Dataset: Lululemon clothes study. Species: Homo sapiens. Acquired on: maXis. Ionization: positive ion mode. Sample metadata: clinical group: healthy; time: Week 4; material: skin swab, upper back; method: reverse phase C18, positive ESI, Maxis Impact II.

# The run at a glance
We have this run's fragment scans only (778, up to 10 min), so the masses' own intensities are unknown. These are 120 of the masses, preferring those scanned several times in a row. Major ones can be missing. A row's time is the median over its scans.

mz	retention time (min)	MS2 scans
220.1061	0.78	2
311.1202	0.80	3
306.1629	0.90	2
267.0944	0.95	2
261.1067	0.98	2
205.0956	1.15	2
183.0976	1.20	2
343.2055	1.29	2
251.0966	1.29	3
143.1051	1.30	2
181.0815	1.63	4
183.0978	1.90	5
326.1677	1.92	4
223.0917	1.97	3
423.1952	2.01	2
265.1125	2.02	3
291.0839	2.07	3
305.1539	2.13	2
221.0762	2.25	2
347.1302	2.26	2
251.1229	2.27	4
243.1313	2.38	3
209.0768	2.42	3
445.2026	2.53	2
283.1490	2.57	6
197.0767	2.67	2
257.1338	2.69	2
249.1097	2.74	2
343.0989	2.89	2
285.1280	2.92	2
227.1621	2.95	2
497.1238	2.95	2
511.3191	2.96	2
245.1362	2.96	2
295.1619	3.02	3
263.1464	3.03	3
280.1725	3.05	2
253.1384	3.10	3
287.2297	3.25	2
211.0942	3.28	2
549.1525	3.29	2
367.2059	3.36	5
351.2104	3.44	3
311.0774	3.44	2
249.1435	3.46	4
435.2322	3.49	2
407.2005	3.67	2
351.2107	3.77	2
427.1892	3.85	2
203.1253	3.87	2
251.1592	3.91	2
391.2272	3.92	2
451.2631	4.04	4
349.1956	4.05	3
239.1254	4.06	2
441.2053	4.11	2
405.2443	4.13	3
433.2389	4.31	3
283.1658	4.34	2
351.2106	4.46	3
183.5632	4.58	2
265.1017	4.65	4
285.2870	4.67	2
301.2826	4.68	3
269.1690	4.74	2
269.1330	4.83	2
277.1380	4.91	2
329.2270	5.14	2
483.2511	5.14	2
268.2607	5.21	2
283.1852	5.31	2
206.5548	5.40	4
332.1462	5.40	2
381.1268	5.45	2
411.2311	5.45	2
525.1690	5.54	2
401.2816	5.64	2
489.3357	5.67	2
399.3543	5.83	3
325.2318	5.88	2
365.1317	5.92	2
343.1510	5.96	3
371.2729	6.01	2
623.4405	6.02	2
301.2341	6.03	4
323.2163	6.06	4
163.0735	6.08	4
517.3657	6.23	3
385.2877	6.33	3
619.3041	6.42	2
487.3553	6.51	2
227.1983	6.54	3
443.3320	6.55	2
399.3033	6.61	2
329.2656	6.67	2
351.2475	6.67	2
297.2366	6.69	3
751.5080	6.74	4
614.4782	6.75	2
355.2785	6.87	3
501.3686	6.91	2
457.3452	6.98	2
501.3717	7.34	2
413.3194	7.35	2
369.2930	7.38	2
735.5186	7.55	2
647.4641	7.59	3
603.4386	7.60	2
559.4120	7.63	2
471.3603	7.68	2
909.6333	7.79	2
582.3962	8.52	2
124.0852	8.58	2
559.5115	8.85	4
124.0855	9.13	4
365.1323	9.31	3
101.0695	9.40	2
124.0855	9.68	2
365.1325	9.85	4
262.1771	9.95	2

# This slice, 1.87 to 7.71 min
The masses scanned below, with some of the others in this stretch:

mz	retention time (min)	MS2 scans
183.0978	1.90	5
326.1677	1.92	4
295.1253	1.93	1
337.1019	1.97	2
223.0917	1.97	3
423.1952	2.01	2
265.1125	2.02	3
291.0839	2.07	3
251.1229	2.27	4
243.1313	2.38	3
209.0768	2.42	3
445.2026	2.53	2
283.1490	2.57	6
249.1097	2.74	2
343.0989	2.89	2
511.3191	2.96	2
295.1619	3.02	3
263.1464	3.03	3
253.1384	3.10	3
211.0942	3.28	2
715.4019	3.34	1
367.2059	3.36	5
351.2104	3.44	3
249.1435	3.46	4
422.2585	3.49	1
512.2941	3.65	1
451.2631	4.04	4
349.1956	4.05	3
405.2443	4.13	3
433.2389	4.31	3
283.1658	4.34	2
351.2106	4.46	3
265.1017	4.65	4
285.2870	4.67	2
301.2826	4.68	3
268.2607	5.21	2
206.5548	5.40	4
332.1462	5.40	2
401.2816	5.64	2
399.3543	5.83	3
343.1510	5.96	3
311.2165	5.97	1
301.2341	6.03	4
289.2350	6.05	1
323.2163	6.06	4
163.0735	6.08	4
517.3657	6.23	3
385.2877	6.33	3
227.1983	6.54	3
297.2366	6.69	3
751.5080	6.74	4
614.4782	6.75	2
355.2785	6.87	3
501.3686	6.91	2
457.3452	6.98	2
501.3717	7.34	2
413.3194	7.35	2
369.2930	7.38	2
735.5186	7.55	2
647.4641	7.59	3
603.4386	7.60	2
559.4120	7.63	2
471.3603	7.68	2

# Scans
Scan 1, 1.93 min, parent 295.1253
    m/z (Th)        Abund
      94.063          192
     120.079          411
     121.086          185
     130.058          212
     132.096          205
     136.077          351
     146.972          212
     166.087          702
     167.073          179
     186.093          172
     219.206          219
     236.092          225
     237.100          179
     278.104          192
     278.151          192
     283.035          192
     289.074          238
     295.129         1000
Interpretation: Composition C14H19N2O5+; not identified further. This scan alone may not settle the call.

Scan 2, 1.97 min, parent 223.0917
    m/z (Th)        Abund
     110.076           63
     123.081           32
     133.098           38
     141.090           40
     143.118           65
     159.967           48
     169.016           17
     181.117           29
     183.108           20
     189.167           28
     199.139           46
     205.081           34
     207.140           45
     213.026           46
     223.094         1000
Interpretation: Ion formula probably C10H16NaO4+. This scan alone may not settle the call.

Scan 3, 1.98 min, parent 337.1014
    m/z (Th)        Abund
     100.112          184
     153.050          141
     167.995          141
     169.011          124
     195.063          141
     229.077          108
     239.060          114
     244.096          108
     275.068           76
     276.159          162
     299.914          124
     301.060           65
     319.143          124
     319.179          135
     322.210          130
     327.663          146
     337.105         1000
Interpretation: Ion formula probably C18H18NaO5+. This ion alone may not settle the call.

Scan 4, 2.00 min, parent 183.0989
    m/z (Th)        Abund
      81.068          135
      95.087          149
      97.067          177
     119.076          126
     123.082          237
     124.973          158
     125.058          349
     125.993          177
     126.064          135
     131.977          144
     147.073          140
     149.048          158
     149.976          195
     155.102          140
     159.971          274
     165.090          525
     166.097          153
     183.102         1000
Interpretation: Losses from the precursor: H2O to 165.090. Small ions: 95.087 C7H11+.

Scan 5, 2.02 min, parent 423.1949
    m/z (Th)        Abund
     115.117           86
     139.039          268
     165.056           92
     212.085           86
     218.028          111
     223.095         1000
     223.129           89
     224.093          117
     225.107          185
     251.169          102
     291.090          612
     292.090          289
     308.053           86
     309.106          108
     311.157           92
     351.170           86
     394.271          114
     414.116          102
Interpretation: Ion formula probably C20H32NaO8+. This scan alone may not settle the call. (p = 0.83).
Peak formulas, by exact mass: m/z 139.039 C7H7O3+; m/z 165.056 C9H9O3+; m/z 223.129 C11H20NaO3+; m/z 225.107 C10H18NaO4+

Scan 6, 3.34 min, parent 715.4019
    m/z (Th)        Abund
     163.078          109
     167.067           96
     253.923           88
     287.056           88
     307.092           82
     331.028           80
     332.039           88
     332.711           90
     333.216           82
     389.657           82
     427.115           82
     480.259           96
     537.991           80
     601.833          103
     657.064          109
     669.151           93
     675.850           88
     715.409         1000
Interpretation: Ion formula probably C31H64NaO16+. This ion alone may not settle the call.

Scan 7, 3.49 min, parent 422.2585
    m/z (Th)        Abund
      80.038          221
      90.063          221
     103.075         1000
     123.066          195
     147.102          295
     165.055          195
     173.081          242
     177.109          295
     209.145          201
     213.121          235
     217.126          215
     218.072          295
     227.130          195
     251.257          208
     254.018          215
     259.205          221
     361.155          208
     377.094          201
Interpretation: Unassigned.

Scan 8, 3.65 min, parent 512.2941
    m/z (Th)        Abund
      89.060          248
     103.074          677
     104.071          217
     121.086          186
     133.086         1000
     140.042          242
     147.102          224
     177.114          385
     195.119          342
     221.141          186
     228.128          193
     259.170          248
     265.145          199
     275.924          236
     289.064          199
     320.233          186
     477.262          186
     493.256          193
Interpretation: Losses from the precursor: H2O + NH3 to 477.262. Small ions: 121.086 C5H13O3+, 104.071 C4H10NO2+, 89.060 C4H9O2+.

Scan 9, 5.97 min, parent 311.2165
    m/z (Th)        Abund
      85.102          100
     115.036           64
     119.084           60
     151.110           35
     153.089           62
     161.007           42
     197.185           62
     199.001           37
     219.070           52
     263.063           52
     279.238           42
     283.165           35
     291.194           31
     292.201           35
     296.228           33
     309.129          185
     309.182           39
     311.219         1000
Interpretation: Ion formula probably C16H32NaO4+. This ion alone may not settle the call.

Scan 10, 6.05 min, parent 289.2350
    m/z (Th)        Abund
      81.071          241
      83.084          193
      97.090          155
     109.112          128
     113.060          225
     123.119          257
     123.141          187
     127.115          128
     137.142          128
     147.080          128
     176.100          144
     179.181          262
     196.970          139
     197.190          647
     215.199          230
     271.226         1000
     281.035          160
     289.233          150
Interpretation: Probably MG 13:0, C16H32O4, as [M+H]+. (p = 0.75).
Peak formulas, by exact mass: m/z 81.071 C6H9+; m/z 83.084 C6H11+; m/z 113.060 C6H9O2+; m/z 179.181 C13H23+; m/z 197.190 C13H25O+ loss of C3H8O3; m/z 215.199 C13H27O2+ loss of C3H6O2; m/z 271.226 C16H31O3+ loss of H2O

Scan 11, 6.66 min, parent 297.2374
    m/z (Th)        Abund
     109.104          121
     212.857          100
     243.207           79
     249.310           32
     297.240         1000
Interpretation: Ion formula probably C16H34NaO3+. This ion alone may not settle the call.

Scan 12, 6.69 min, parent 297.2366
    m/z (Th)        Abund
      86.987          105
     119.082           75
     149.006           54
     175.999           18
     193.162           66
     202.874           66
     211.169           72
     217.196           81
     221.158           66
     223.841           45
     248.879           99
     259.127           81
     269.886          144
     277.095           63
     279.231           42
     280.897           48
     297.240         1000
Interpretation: Ion formula probably C16H34NaO3+. This ion alone may not settle the call.

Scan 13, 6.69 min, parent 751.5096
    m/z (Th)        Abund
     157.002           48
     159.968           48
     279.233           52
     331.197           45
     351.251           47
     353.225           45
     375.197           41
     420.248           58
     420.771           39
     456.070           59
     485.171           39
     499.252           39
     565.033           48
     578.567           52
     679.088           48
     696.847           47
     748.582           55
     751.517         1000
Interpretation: Ion formula probably C37H76NaO13+. This ion alone may not settle the call.

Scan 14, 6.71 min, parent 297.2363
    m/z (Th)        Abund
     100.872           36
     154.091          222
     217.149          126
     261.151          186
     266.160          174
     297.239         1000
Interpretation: Ion formula probably C16H34NaO3+. This ion alone may not settle the call.

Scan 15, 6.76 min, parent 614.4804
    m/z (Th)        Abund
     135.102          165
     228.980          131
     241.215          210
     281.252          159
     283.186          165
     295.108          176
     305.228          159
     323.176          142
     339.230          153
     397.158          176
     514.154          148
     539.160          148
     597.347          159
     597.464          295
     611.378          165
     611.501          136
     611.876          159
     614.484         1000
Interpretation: Ion formula probably C31H68NO10+. This scan alone may not settle the call. Some main peaks are unassigned, so the spectrum may be mixed.

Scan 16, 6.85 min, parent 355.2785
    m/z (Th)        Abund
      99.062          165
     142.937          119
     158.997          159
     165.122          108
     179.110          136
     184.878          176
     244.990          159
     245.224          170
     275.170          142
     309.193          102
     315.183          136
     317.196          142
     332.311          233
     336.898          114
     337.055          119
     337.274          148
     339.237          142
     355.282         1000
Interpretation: Ion formula probably C19H40NaO4+. This ion alone may not settle the call. Some main peaks are unassigned, so the spectrum may be mixed.

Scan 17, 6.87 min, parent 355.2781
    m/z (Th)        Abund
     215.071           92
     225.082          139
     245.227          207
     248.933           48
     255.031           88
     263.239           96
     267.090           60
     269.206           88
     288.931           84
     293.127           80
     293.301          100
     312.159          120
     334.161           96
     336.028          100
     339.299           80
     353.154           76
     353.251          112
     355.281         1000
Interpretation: Ion formula probably C19H40NaO4+. This ion alone may not settle the call.

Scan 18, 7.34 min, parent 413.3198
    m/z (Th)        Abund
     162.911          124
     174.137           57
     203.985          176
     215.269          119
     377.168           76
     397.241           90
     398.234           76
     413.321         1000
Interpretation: Ion formula probably C22H46NaO5+. This ion alone may not settle the call.

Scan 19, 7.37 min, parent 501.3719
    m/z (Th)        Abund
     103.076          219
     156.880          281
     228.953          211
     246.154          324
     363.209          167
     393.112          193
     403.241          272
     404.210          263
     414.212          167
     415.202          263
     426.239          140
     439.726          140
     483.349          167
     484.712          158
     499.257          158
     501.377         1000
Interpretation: Ion formula probably C26H54NaO7+. This ion alone may not settle the call. Some main peaks are unassigned, so the spectrum may be mixed.

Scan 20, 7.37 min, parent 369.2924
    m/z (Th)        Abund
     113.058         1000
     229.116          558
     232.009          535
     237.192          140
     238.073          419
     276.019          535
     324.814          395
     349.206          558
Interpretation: Ion formula probably C20H42NaO4+. This ion alone may not settle the call.

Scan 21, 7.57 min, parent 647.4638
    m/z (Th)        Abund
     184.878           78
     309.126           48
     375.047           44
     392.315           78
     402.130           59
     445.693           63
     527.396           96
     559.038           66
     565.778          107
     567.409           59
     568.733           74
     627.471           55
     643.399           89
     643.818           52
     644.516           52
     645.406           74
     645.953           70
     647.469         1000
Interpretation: Ion formula probably C33H68NaO10+. This ion alone may not settle the call.

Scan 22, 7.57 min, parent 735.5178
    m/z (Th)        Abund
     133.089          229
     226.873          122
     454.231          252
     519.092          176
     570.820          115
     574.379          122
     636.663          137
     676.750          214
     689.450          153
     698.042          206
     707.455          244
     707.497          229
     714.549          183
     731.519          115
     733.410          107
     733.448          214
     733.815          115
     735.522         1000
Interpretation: Ion formula probably C37H76NaO12+. This ion alone may not settle the call. Some main peaks are unassigned, so the spectrum may be mixed.

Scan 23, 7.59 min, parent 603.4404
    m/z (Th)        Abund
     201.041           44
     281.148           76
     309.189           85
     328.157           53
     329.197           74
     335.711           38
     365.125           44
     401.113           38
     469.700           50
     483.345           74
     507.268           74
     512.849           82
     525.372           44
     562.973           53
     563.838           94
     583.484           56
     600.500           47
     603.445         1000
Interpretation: Composition C31H64NaO9+; not identified further. This ion alone may not settle the call.

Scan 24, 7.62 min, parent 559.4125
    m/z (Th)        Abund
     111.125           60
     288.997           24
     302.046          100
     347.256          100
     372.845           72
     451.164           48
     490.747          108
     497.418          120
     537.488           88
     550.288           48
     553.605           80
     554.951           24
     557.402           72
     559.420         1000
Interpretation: Ion formula probably C29H60NaO8+. This ion alone may not settle the call.

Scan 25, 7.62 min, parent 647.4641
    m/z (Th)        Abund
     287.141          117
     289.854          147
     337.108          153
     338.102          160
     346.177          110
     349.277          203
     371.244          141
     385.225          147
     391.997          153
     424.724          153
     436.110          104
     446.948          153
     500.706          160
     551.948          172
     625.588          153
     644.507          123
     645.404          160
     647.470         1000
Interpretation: Ion formula probably C33H68NaO10+. This ion alone may not settle the call.

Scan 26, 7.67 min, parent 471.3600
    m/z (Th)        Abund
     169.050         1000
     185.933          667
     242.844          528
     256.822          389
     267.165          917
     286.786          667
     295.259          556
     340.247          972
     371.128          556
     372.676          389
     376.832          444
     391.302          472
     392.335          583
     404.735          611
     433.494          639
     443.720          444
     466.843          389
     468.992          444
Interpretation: Ion formula probably C25H52NaO6+. This ion alone may not settle the call.

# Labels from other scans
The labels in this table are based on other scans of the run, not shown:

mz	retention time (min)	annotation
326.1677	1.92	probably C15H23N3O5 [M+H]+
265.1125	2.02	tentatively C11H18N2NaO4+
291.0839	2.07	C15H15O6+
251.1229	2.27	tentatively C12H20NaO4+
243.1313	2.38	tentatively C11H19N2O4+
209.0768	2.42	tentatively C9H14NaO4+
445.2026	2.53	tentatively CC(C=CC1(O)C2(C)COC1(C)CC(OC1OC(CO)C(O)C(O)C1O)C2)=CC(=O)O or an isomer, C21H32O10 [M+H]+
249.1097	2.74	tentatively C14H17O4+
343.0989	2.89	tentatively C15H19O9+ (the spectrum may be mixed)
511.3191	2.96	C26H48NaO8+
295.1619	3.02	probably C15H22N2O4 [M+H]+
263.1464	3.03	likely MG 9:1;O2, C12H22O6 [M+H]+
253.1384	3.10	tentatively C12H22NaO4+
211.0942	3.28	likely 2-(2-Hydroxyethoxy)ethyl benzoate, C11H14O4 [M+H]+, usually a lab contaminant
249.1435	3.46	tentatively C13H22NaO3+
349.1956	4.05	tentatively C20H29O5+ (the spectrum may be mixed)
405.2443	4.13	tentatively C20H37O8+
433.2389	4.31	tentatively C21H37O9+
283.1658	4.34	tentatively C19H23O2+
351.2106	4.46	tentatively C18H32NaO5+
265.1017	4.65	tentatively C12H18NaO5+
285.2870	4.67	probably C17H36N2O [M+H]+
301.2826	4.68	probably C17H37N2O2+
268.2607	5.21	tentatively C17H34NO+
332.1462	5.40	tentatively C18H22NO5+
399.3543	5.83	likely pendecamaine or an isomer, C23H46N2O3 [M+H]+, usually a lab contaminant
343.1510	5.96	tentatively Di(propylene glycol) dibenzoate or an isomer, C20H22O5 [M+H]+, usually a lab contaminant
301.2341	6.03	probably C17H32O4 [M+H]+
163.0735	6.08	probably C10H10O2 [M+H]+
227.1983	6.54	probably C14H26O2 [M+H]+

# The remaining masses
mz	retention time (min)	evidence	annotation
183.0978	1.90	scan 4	unknown
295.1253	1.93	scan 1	probably C14H19N2O5+
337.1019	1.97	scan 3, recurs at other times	tentatively C18H18NaO5+ (perhaps background, or a peak's tail)
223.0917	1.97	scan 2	tentatively C10H16NaO4+
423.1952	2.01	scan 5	tentatively C20H32NaO8+
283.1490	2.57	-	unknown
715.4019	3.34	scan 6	tentatively C31H64NaO16+
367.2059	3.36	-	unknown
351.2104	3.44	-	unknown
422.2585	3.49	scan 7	unknown
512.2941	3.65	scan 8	unknown
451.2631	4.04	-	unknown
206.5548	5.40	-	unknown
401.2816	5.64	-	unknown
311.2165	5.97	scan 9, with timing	probably [M+Na]+ of the molecule that gives 289.2350 (likely MG 13:0), often an added standard
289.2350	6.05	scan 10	likely MG 13:0, C16H32O4 [M+H]+, often an added standard
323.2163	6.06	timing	probably [M+Na]+ of the molecule that gives 301.2341 (C17H32O4)
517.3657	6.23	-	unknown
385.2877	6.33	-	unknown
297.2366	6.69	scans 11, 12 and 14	tentatively C16H34NaO3+
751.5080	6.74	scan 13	tentatively C37H76NaO13+
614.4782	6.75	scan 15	tentatively C31H68NO10+ (the spectrum may be mixed)
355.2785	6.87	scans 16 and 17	tentatively C19H40NaO4+ (the spectrum may be mixed), in a PEG-type series, so probably a contaminant
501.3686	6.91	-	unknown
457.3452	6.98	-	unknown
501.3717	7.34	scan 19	tentatively C26H54NaO7+ (the spectrum may be mixed)
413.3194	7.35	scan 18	tentatively C22H46NaO5+
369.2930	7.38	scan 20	tentatively C20H42NaO4+
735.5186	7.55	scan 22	tentatively C37H76NaO12+ (the spectrum may be mixed), in a PEG-type series, so probably a contaminant
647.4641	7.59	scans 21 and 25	tentatively C33H68NaO10+, in a PEG-type series, so probably a contaminant
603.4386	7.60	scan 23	probably C31H64NaO9+, in a PEG-type series, so probably a contaminant
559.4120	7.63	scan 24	tentatively C29H60NaO8+, in a PEG-type series, so probably a contaminant
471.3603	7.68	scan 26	tentatively C25H52NaO6+, in a PEG-type series, so probably a contaminant

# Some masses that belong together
- At 6.03 min, 2 masses probably come from one molecule, C17H32O4: 301.2341 [M+H]+ and 323.2163 [M+Na]+.
- At 6.05 min, 2 masses probably come from one molecule, likely MG 13:0 (C16H32O4), often an added standard: 289.2350 [M+H]+ and 311.2165 [M+Na]+.